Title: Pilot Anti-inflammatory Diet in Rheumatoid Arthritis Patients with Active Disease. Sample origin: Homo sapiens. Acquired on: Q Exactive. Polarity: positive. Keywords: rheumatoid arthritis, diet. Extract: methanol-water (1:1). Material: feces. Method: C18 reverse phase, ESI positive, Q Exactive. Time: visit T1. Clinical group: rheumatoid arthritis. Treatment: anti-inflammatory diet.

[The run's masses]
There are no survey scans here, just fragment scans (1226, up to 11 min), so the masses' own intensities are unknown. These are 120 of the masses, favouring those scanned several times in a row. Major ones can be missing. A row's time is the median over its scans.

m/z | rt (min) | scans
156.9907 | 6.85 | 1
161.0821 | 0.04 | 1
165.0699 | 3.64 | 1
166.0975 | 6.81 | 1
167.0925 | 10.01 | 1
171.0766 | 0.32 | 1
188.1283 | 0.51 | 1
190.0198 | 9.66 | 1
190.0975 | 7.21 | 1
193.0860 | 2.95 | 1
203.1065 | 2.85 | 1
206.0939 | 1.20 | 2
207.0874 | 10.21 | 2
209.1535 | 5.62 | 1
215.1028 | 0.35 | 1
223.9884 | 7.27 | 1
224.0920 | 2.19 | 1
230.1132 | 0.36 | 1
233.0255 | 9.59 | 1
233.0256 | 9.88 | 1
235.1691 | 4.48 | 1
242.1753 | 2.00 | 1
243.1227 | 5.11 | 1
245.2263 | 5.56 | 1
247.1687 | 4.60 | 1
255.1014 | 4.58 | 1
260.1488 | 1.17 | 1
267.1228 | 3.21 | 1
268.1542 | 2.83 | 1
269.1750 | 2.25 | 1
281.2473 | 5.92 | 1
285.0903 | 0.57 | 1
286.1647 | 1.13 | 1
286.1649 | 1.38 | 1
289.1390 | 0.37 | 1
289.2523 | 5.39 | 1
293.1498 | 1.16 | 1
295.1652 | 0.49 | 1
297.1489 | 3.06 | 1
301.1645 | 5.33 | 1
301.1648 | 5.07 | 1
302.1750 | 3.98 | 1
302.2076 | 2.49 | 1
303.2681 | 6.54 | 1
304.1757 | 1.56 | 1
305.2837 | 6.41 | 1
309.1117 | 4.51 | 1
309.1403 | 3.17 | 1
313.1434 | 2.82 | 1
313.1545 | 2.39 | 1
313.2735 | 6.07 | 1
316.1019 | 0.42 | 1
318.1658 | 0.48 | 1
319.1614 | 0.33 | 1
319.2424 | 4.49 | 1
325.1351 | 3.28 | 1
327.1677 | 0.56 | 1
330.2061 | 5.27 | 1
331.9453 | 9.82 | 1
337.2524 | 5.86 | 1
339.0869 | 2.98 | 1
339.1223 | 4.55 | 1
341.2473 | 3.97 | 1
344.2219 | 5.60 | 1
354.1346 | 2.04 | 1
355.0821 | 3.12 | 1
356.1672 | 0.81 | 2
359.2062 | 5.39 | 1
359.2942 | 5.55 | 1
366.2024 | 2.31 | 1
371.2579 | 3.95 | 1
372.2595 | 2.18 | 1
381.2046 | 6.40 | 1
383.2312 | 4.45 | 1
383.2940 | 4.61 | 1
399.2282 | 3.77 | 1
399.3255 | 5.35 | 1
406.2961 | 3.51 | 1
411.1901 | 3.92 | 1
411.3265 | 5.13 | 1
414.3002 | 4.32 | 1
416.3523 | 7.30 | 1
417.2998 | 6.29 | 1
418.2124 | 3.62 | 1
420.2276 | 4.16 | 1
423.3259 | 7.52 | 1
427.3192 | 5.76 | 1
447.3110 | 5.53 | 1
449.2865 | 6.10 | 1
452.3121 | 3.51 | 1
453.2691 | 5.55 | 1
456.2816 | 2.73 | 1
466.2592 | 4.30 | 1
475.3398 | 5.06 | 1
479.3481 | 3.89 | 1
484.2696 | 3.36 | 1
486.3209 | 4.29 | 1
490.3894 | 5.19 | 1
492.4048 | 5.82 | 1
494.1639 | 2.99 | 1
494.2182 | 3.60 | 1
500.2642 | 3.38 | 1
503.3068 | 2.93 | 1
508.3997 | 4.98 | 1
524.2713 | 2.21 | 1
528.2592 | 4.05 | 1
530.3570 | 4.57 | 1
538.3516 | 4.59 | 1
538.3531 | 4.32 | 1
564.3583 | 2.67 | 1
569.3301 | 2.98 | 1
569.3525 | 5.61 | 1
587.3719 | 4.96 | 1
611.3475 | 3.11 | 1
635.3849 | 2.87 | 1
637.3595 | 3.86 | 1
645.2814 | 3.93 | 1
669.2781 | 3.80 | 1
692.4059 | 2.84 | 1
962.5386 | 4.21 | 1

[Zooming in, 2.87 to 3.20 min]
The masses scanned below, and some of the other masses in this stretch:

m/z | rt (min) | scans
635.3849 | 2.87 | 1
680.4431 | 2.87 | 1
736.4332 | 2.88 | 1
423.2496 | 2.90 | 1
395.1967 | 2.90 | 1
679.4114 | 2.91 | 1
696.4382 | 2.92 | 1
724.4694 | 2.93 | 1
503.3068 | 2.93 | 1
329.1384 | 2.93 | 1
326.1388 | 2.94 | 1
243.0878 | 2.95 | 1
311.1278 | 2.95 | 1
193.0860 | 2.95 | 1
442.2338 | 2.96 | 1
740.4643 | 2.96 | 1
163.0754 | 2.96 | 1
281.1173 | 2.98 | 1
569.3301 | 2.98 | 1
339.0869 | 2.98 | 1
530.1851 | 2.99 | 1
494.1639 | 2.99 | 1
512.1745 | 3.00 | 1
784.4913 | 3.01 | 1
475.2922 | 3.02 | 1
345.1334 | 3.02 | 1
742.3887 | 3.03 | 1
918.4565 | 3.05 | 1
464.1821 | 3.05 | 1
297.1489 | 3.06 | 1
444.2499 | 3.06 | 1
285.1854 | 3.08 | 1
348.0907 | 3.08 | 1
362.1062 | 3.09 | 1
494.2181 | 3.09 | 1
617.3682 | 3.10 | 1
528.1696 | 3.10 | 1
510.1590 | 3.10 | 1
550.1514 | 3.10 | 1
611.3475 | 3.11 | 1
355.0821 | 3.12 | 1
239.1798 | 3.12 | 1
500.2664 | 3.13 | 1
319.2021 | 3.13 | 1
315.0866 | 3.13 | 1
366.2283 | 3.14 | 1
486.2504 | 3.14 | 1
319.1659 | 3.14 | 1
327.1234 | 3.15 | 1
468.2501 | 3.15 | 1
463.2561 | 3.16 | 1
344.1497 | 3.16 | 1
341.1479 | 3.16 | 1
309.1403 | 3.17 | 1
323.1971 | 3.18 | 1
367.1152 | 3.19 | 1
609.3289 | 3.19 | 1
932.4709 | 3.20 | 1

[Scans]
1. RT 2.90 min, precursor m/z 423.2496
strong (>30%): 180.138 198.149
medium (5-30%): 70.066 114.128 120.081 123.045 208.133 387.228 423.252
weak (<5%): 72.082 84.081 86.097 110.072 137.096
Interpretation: Precursor loses 2 H2O to 387.228. Low-mass fragments fit 123.045 C7H7O2+, 120.081 C8H10N+, 114.128 C7H16N+. Formula candidates: C22H35N2O6+ 0.17.

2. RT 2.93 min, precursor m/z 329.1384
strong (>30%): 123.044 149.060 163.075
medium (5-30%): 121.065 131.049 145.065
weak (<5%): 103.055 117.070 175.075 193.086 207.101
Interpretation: Composition C19H21O5+; not identified further. (p = 1.00).
Annotated peaks:
- 163.075: C10H11O2+ (C9H10O3 lost)
- 149.060: C9H9O2+ (C10H12O3 lost)
- 145.065: C10H9O+ (C9H12O4 lost)
- 131.049: C9H7O+ (C10H14O4 lost)
- 123.044: C7H7O2+
- 121.065: C8H9O+
Candidates, with the chance of each:
- 0.29 1,7-bis(3,4-dihydroxyphenyl)-6-hydroxyheptan-3-one, O=C(CCc1ccc(O)c(O)c1)CCC(O)Cc1ccc(O)c(O)c1 as [M+H-H2O]+
- 0.10 Hirsutanonol, O=C(CCc1ccc(O)c(O)c1)CC(O)CCc1ccc(O)c(O)c1 as [M+H-H2O]+
- 0.05 hirsutanone, O=C(C=CCCc1ccc(O)c(O)c1)CCc1ccc(O)c(O)c1 as [M+H]+
- 0.56 none of these

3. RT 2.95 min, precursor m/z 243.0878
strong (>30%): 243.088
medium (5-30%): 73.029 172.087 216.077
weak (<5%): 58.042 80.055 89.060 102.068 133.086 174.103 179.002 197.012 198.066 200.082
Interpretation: C12H10N4O2, [M+H]+: lumichrome or an isomer (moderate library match). Cc1cc2nc3nc(O)nc(O)c3nc2cc1C.
Annotated peaks:
- 243.088: C12H11N4O2+ precursor
- 216.077: C11H10N3O2+ (HCN lost)
- 200.082: C11H10N3O+ (HNCO lost)
- 198.066: C11H8N3O+ (CH3NO lost)
- 172.087: C10H10N3+ (C2HNO2 lost)

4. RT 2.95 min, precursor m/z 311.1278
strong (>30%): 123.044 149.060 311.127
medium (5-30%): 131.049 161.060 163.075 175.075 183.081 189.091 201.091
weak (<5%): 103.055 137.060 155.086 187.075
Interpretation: Composition C19H19O4+; not identified further. (p = 0.99).
Annotated peaks:
- 311.127: C19H19O4+ precursor
- 201.091: C13H13O2+ (C6H6O2 lost)
- 189.091: C12H13O2+ (C7H6O2 lost)
- 187.075: C12H11O2+ (C7H8O2 lost)
- 183.081: C13H11O+ (C6H8O3 lost)
- 175.075: C11H11O2+ (C8H8O2 lost)
- 163.075: C10H11O2+ (C9H8O2 lost)
- 161.060: C10H9O2+ (C9H10O2 lost)
- 155.086: C12H11+ (C7H8O4 lost)
- 149.060: C9H9O2+ (C10H10O2 lost)
- 137.060: C8H9O2+ (C11H10O2 lost)
- 131.049: C9H7O+ (C10H12O3 lost)
- 123.044: C7H7O2+ (C12H12O2 lost)

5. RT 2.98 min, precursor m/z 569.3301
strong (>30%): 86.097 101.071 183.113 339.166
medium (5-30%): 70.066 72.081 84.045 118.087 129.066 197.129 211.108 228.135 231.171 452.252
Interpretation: Likely formula C26H44N6O8 ([M+H]+, ion C26H45N6O8+). (p = 0.94).
Annotated peaks:
- 452.252: C21H34N5O6+ (C5H11NO2 lost)
- 339.166: C15H23N4O5+
- 231.171: C11H23N2O3+
- 228.135: C10H18N3O3+
- 211.108: C10H15N2O3+
- 197.129: C10H17N2O2+
- 183.113: C9H15N2O2+
- 129.066: C5H9N2O2+
- 118.087: C5H12NO2+
- 101.071: C4H9N2O+
- 86.097: C5H12N+
- 84.045: C4H6NO+
- 72.081: C4H10N+
- 70.066: C4H8N+
Candidates for C26H44N6O8 [M+H]+, with the chance of each:
- 0.06 CCC(C)C(NC(=O)C(CCC(N)=O)NC(=O)C(NC(=O)C1CCC(=O)N1)C(C)C)C(=O)NC(C(=O)O)C(C)C (in silico)
- 0.05 CC(C)CC(NC(=O)C(CCC(N)=O)NC(=O)C(NC(=O)C1CCC(=O)N1)C(C)C)C(=O)NC(C(=O)O)C(C)C (in silico)
- 0.89 none of these

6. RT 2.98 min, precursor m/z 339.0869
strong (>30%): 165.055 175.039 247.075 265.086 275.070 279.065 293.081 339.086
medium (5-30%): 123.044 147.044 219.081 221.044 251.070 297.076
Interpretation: Composition C19H15O6+; not identified further. (p = 0.90).
Annotated peaks:
- 339.086: C19H15O6+ precursor
- 297.076: C17H13O5+ (C2H2O lost)
- 293.081: C18H13O4+ (CH2O2 lost)
- 279.065: C17H11O4+ (C2H4O2 lost)
- 275.070: C18H11O3+ (CH2O2 + H2O lost)
- 265.086: C17H13O3+ (C2H2O3 lost)
- 251.070: C16H11O3+ (C3H4O3 lost)
- 247.075: C17H11O2+ (C2H4O4 lost)
- 221.044: C11H9O5+ (C8H6O lost)
- 219.081: C16H11O+ (C3H4O5 lost)
- 175.039: C10H7O3+ (C9H8O3 lost)
- 165.055: C9H9O3+ (C10H6O3 lost)
- 147.044: C9H7O2+ (C10H8O4 lost)
- 123.044: C7H7O2+

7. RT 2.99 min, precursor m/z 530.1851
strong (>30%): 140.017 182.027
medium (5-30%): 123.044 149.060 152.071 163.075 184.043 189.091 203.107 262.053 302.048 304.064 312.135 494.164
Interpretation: Low-mass fragments fit 152.071 C8H10NO2+, 123.044 C7H7O2+. Formula candidates: C27H32NO8S+ 0.30.

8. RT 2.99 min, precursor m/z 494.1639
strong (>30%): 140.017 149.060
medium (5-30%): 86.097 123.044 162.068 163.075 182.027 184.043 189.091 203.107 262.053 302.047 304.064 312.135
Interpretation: Low-mass fragments fit 123.044 C7H7O2+, 86.097 C5H12N+. Formula candidates: C27H28NO6S+ 0.11.

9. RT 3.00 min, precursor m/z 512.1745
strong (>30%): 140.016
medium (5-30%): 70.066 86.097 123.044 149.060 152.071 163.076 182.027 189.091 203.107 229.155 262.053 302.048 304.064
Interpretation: Low-mass fragments fit 152.071 C8H10NO2+, 123.044 C7H7O2+, 86.097 C5H12N+. Formula candidates: C27H30NO7S+ 0.22.

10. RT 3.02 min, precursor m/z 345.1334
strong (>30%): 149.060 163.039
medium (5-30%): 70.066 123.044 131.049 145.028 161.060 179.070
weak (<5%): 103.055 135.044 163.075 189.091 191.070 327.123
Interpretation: Likely formula C19H20O6 ([M+H]+, ion C19H21O6+). (p = 1.00).
Annotated peaks:
- 327.123: C19H19O5+ (H2O lost)
- 179.070: C10H11O3+ (C9H10O3 lost)
- 163.075: C10H11O2+ (C9H10O4 lost)
- 163.039: C9H7O3+ (C10H14O3 lost)
- 161.060: C10H9O2+ (C9H12O4 lost)
- 149.060: C9H9O2+ (C10H12O4 lost)
- 145.028: C9H5O2+
- 131.049: C9H7O+
- 123.044: C7H7O2+
Candidates for C19H20O6 [M+H]+, with the chance of each:
- 0.18 1,7-bis(3,4-dihydroxyphenyl)-5-hydroxyhept-1-en-3-one, O=C(C=Cc1ccc(O)c(O)c1)CC(O)CCc1ccc(O)c(O)c1 (in silico)
- 0.82 none of these

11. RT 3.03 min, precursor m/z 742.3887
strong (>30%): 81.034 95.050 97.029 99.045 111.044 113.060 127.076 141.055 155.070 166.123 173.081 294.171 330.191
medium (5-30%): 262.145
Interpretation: Low-mass fragments fit 166.123 C10H16NO+, 155.070 C8H11O3+, 141.055 C7H9O3+, 127.076 C7H11O2+, 113.060 C6H9O2+, 111.044 C6H7O2+, 99.045 C5H7O2+, 97.029 C5H5O2+, 95.050 C6H7O+, 81.034 C5H5O+.

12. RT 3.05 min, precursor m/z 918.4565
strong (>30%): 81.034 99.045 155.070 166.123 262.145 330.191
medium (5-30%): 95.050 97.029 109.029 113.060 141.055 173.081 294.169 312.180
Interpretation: Low-mass fragments fit 173.081 C8H13O4+, 166.123 C10H16NO+, 155.070 C8H11O3+, 141.055 C7H9O3+, 113.060 C6H9O2+, 109.029 C6H5O2+, 99.045 C5H7O2+, 97.029 C5H5O2+, 95.050 C6H7O+, 81.034 C5H5O+.

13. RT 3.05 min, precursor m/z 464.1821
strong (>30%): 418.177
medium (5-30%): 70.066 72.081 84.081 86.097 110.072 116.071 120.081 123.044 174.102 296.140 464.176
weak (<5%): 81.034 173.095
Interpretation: Precursor loses CH2O2 to 418.177. Formula candidates: C25H26N3O6+ 0.65. Top candidate: [M+H]+ of C25H25N3O6. Assuming C25H26N3O6+: assigned ions: 418.177 C24H24N3O4+, 296.140 C17H18N3O2+, 174.102 C10H12N3+, 123.044 C7H7O2+, 120.081 C8H10N+, 116.071 C5H10NO2+, 110.072 C5H8N3+, 86.097 C5H12N+, 84.081 C5H10N+, 81.034 C5H5O+, 72.081 C4H10N+, 70.066 C4H8N+.

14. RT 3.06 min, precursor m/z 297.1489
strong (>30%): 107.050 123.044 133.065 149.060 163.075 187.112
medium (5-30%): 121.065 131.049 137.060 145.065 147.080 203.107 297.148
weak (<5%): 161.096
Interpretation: Composition C19H21O3+; not identified further. (p = 1.00).
Annotated peaks:
- 297.148: C19H21O3+ precursor
- 203.107: C13H15O2+ (C6H6O lost)
- 187.112: C13H15O+ (C6H6O2 lost)
- 163.075: C10H11O2+ (C9H10O lost)
- 161.096: C11H13O+ (C8H8O2 lost)
- 149.060: C9H9O2+ (C10H12O lost)
- 147.080: C10H11O+ (C9H10O2 lost)
- 145.065: C10H9O+ (C9H12O2 lost)
- 137.060: C8H9O2+ (C11H12O lost)
- 133.065: C9H9O+ (C10H12O2 lost)
- 131.049: C9H7O+ (C10H14O2 lost)
- 123.044: C7H7O2+ (C12H14O lost)
- 121.065: C8H9O+ (C11H12O2 lost)
- 107.050: C7H7O+ (C12H14O2 lost)

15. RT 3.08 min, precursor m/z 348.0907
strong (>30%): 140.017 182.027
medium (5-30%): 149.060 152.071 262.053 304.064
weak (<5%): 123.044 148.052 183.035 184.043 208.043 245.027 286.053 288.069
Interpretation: Low-mass fragments fit 152.071 C8H10NO2+. Formula candidates: C17H18NO5S+ 0.46.

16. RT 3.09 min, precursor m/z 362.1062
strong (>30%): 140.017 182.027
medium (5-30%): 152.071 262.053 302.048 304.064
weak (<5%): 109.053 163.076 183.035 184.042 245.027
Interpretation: Formula candidates: C18H20NO5S+ 0.65. Top candidate: [M+H]+ of C18H19NO5S. Assuming C18H20NO5S+: fragment formulas: 304.064 C15H14NO4S+, 302.048 C15H12NO4S+, 262.053 C13H12NO3S+, 182.027 C8H8NO2S+, 152.071 C8H10NO2+, 140.017 C6H6NOS+.

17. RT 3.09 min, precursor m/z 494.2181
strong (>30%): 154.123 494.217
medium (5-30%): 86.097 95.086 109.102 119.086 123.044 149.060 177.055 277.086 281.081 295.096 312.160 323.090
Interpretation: Low-mass fragments fit 154.123 C9H16NO+, 123.044 C7H7O2+, 119.086 C9H11+, 109.102 C8H13+, 95.086 C7H11+, 86.097 C5H12N+. Possible markers: 86.097 (leucine or isoleucine immonium). Formula candidates: C28H32NO7+ 0.30.

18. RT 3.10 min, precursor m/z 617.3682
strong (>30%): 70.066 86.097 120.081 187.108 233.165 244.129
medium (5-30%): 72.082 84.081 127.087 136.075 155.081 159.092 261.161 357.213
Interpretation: Low-mass fragments fit 159.092 C10H11N2+, 155.081 C7H11N2O2+, 136.075 C8H10NO+, 127.087 C6H11N2O+, 120.081 C8H10N+, 86.097 C5H12N+, 84.081 C5H10N+. Possible markers: 120.081 (phenylalanine immonium), 86.097 (leucine or isoleucine immonium).

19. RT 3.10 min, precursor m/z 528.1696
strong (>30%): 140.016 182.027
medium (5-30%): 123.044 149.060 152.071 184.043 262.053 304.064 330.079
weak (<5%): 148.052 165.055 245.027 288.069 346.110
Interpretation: Low-mass fragments fit 152.071 C8H10NO2+, 123.044 C7H7O2+. Formula candidates: C27H30NO8S+ 0.23.

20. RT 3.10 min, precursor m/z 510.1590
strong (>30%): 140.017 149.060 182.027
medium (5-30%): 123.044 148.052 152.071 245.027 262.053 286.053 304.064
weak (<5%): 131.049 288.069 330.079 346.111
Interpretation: Low-mass fragments fit 152.071 C8H10NO2+, 123.044 C7H7O2+. Formula candidates: C27H28NO7S+ 0.16.

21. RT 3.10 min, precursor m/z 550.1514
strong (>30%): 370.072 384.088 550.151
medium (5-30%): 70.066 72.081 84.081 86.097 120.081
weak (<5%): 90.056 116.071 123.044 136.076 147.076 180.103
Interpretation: Low-mass fragments fit 147.076 C5H11N2O3+, 136.076 C8H10NO+, 123.044 C7H7O2+, 120.081 C8H10N+, 116.071 C5H10NO2+, 90.056 C3H8NO2+, 86.097 C5H12N+, 84.081 C5H10N+, 72.081 C4H10N+. Possible markers: 120.081 (phenylalanine immonium), 86.097 (leucine or isoleucine immonium). Formula candidates: C20H28N3O15+ 0.16.

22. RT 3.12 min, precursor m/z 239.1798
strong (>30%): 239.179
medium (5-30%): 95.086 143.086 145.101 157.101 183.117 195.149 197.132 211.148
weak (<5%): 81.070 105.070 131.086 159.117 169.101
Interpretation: Composition C18H23+; not identified further. (p = 1.00).
Annotated peaks:
- 239.179: C18H23+ precursor
- 211.148: C16H19+ (C2H4 lost)
- 197.132: C15H17+ (C3H6 lost)
- 183.117: C14H15+ (C4H8 lost)
- 169.101: C13H13+ (C5H10 lost)
- 159.117: C12H15+ (C6H8 lost)
- 157.101: C12H13+ (C6H10 lost)
- 145.101: C11H13+ (C7H10 lost)
- 143.086: C11H11+ (C7H12 lost)
- 131.086: C10H11+ (C8H12 lost)
- 105.070: C8H9+ (C10H14 lost)
- 95.086: C7H11+ (C11H12 lost)
- 81.070: C6H9+ (C12H14 lost)

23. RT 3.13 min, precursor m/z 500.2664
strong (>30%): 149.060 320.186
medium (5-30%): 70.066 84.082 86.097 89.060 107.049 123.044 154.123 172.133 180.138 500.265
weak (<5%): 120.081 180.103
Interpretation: Low-mass fragments fit 172.133 C9H18NO2+, 154.123 C9H16NO+, 123.044 C7H7O2+, 107.049 C7H7O+, 89.060 C4H9O2+, 70.066 C4H8N+. Formula candidates: C25H42NO7S+ 0.14.

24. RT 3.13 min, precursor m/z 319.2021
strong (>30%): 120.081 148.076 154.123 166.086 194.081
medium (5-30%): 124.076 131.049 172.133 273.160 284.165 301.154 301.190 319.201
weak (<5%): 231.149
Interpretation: Precursor loses H2O + NH3 to 284.165, C2H6O to 273.160. Formula candidates: C18H27N2O3+ 0.83. Top candidate: [M+H]+ of C18H26N2O3. Assuming C18H27N2O3+: assigned product ions: 301.190 C18H25N2O2+, 284.165 C18H22NO2+, 273.160 C16H21N2O2+, 231.149 C14H19N2O+, 194.081 C10H12NO3+, 172.133 C9H18NO2+, 166.086 C9H12NO2+, 154.123 C9H16NO+, 148.076 C9H10NO+, 131.049 C9H7O+, 124.076 C7H10NO+, 120.081 C8H10N+.

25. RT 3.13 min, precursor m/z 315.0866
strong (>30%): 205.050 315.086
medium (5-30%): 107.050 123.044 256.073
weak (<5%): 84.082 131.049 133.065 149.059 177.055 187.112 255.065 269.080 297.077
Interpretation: Likely formula C17H14O6 ([M+H]+, ion C17H15O6+). (p = 0.82).
Annotated peaks:
- 315.086: C17H15O6+ precursor
- 256.073: C15H12O4+•
- 255.065: C15H11O4+ (C2H4O2 lost)
- 205.050: C11H9O4+ (C6H6O2 lost)
- 177.055: C10H9O3+ (C7H6O3 lost)
- 149.059: C9H9O2+ (C8H6O4 lost)
- 133.065: C9H9O+ (C8H6O5 lost)
- 131.049: C9H7O+ (C8H8O5 lost)
- 123.044: C7H7O2+ (C10H8O4 lost)
- 107.050: C7H7O+
Candidates for C17H14O6 [M+H]+, with the chance of each:
- 0.09 O=C1CC2c3cc(O)c(O)cc3C(c3ccc(O)c(O)c3)C2O1
- 0.07 Eutypoid E, O=C1OCC(Cc2ccc(O)c(O)c2)=C1c1cc(O)cc(O)c1
- 0.84 none of these

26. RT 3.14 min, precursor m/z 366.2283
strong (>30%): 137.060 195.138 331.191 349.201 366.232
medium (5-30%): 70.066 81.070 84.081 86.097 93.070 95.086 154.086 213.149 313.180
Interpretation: Likely formula C20H28O5 ([M+NH4]+, ion C20H32NO5+). (p = 0.76).
Annotated peaks:
- 366.232: C20H32NO5+ precursor
- 349.201: C20H29O5+ (NH3 lost)
- 331.191: C20H27O4+ (H2O + NH3 lost)
- 313.180: C20H25O3+ (2 H2O + NH3 lost)
- 213.149: C12H21O3+ (C8H11NO2 lost)
- 195.138: C12H19O2+ (C8H13NO3 lost)
- 154.086: C8H12NO2+
- 137.060: C8H9O2+
- 95.086: C7H11+
- 93.070: C7H9+
- 81.070: C6H9+

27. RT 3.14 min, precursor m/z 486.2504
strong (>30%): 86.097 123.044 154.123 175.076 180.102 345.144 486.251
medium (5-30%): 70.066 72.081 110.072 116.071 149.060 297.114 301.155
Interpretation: Low-mass fragments fit 154.123 C9H16NO+, 123.044 C7H7O2+, 116.071 C5H10NO2+, 110.072 C5H8N3+, 86.097 C5H12N+. Possible markers: 110.072 (histidine immonium), 86.097 (leucine or isoleucine immonium).

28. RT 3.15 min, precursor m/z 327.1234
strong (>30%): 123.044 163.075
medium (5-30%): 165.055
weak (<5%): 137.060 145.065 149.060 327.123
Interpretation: Composition C19H19O5+; not identified further. (p = 1.00).
Annotated peaks:
- 327.123: C19H19O5+ precursor
- 165.055: C9H9O3+ (C10H10O2 lost)
- 163.075: C10H11O2+ (C9H8O3 lost)
- 149.060: C9H9O2+ (C10H10O3 lost)
- 137.060: C8H9O2+ (C11H10O3 lost)
- 123.044: C7H7O2+

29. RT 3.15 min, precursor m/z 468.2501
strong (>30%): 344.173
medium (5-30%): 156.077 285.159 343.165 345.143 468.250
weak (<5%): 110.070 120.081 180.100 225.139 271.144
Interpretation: Best ion formula, uncertain: C26H34N3O5+. Possibly formed in the source. (p = 0.82).
Annotated peaks:
- 468.250: C26H34N3O5+ precursor
- 344.173: C19H24N2O4+•
- 343.165: C19H23N2O4+ (C7H11NO lost)
- 285.159: C17H21N2O2+ (C9H13NO3 lost)
- 156.077: C6H10N3O2+

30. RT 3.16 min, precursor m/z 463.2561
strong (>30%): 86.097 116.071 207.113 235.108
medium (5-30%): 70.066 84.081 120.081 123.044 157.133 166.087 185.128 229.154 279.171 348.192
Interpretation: Likely formula C23H34N4O6 ([M+H]+, ion C23H35N4O6+). (p = 0.95).
Annotated peaks:
- 348.192: C18H26N3O4+ (C5H9NO2 lost)
- 279.171: C15H23N2O3+ (C8H12N2O3 lost)
- 235.108: C12H15N2O3+
- 229.154: C11H21N2O3+
- 207.113: C11H15N2O2+
- 185.128: C9H17N2O2+
- 166.087: C9H12NO2+
- 157.133: C8H17N2O+
- 123.044: C7H7O2+
- 120.081: C8H10N+
- 116.071: C5H10NO2+
- 86.097: C5H12N+
- 84.081: C5H10N+
- 70.066: C4H8N+
Candidates for C23H34N4O6 [M+H]+, with the chance of each:
- 0.07 CCC(C)C(NC(=O)C(Cc1ccccc1)NC(=O)C(N)CO)C(=O)N1CCCC1C(=O)O (in silico)
- 0.07 CC(C)CC(NC(=O)C(Cc1ccccc1)NC(=O)C(N)CO)C(=O)N1CCCC1C(=O)O (in silico)
- 0.86 none of these

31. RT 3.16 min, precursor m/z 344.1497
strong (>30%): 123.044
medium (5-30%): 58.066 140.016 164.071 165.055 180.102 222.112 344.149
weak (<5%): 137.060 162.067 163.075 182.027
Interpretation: Composition C19H22NO5+; not identified further. (p = 0.98).
Annotated peaks:
- 344.149: C19H22NO5+ precursor
- 222.112: C12H16NO3+ (C7H6O2 lost)
- 180.102: C10H14NO2+ (C9H8O3 lost)
- 165.055: C9H9O3+ (C10H13NO2 lost)
- 164.071: C9H10NO2+ (C10H12O3 lost)
- 123.044: C7H7O2+
- 58.066: C3H8N+

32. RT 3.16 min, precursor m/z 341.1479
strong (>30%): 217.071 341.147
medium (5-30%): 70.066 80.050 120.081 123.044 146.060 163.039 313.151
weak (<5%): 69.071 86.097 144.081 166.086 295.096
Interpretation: Best ion formula, uncertain: C17H22N2NaO4+. A better scan would help confirm this. (p = 0.58).
Annotated peaks:
- 341.147: C17H22N2NaO4+ precursor
- 217.071: C10H12NNaO3+•
- 166.086: C9H12NO2+ (C8H10NNaO2 lost)
- 163.039: C9H7O3+ (C8H15N2NaO lost)
- 146.060: C9H8NO+ (C8H14NNaO3 lost)
- 144.081: C10H10N+ (C7H12NNaO4 lost)
- 123.044: C7H7O2+
- 120.081: C8H10N+
- 86.097: C5H12N+
- 80.050: C5H6N+
- 70.066: C4H8N+
- 69.071: C5H9+

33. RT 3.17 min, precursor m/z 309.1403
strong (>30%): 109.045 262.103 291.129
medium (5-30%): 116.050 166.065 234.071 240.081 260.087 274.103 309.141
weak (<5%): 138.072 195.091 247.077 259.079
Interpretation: Likely formula C19H17FN2O ([M+H]+, ion C19H18FN2O+). (p = 0.95).
Annotated peaks:
- 309.141: C19H18FN2O+ precursor
- 291.129: C19H16FN2+ (H2O lost)
- 274.103: C19H13FN+ (H2O + NH3 lost)
- 262.103: C18H13FN+ (CH5NO lost)
- 260.087: C18H11FN+
- 234.071: C16H9FN+ (C3H9NO lost)
- 195.091: C13H11N2+ (C6H7FO lost)
- 166.065: C12H8N+ (C7H10FNO lost)
- 116.050: C8H6N+ (C11H12FNO lost)
- 109.045: C7H6F+
Candidates, with the chance of each:
- 0.11 N#Cc1ccc2c(c1)COC2(CCCNCO)c1ccc(F)cc1 as [M+H-H2O]+
- 0.07 C=NCCCC1(c2ccc(F)cc2)OCc2cc(C#N)ccc21 as [M+H]+ (in silico)
- 0.82 none of these

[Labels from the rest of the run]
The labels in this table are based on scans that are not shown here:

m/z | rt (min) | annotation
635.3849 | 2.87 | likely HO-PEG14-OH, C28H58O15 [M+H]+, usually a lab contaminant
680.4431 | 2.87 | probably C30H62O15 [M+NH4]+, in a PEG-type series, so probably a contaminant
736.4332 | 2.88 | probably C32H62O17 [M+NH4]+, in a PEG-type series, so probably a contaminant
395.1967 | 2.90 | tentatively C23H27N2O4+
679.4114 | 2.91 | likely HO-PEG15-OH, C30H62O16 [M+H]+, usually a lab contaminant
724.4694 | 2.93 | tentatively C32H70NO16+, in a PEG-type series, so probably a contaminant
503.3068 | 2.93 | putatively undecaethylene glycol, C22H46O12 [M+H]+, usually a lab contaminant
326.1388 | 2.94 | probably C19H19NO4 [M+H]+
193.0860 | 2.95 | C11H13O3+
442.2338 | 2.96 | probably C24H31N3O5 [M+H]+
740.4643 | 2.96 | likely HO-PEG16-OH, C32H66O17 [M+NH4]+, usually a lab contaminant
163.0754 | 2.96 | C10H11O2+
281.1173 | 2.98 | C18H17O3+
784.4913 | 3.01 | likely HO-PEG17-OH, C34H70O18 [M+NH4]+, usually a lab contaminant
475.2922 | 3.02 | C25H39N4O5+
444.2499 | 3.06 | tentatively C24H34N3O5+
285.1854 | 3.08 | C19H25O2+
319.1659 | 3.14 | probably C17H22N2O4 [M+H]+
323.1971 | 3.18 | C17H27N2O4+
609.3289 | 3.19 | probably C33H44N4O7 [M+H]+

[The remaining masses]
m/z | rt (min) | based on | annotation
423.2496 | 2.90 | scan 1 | unassigned
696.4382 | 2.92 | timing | probably [M+NH4]+ of the molecule that gives 679.4114 (likely HO-PEG15-OH), usually a lab contaminant
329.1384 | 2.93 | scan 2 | C19H21O5+
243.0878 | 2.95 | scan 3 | tentatively lumichrome or an isomer, C12H10N4O2 [M+H]+
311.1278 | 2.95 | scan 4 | C19H19O4+
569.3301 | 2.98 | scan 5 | probably C26H44N6O8 [M+H]+
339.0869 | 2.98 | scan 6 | C19H15O6+
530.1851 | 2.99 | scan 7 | unassigned
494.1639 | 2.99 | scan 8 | unassigned
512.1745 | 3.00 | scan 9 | unassigned
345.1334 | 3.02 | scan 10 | probably C19H20O6 [M+H]+
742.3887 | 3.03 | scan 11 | unassigned
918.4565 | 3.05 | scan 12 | unassigned
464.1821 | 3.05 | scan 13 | unassigned
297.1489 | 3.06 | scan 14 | C19H21O3+
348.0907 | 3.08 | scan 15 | unassigned
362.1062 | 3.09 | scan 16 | unassigned
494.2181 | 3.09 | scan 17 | unassigned
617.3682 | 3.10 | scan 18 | unassigned
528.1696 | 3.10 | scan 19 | unassigned
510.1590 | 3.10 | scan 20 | unassigned
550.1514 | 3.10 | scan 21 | unassigned
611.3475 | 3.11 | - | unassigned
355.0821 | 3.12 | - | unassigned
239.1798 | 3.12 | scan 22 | C18H23+
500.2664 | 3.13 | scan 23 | unassigned
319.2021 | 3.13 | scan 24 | unassigned
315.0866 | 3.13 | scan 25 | probably C17H14O6 [M+H]+
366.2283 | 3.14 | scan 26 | probably C20H28O5 [M+NH4]+
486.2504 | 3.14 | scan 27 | unassigned
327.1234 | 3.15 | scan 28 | C19H19O5+
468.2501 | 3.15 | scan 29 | tentatively C26H34N3O5+
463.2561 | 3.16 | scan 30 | probably C23H34N4O6 [M+H]+
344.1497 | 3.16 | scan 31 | C19H22NO5+
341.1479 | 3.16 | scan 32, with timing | probably [M+Na]+ of the molecule that gives 319.1659 (C17H22N2O4)
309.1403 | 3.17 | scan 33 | probably C19H17FN2O [M+H]+
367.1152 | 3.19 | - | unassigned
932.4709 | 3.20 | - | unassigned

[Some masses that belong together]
- At 2.91 min, 2 masses probably come from one molecule, likely HO-PEG15-OH (C30H62O16), usually a lab contaminant: 679.4114 [M+H]+ and 696.4382 [M+NH4]+.
- At 3.14 min, 2 masses probably come from one molecule, C17H22N2O4: 319.1659 [M+H]+ and 341.1479 [M+Na]+.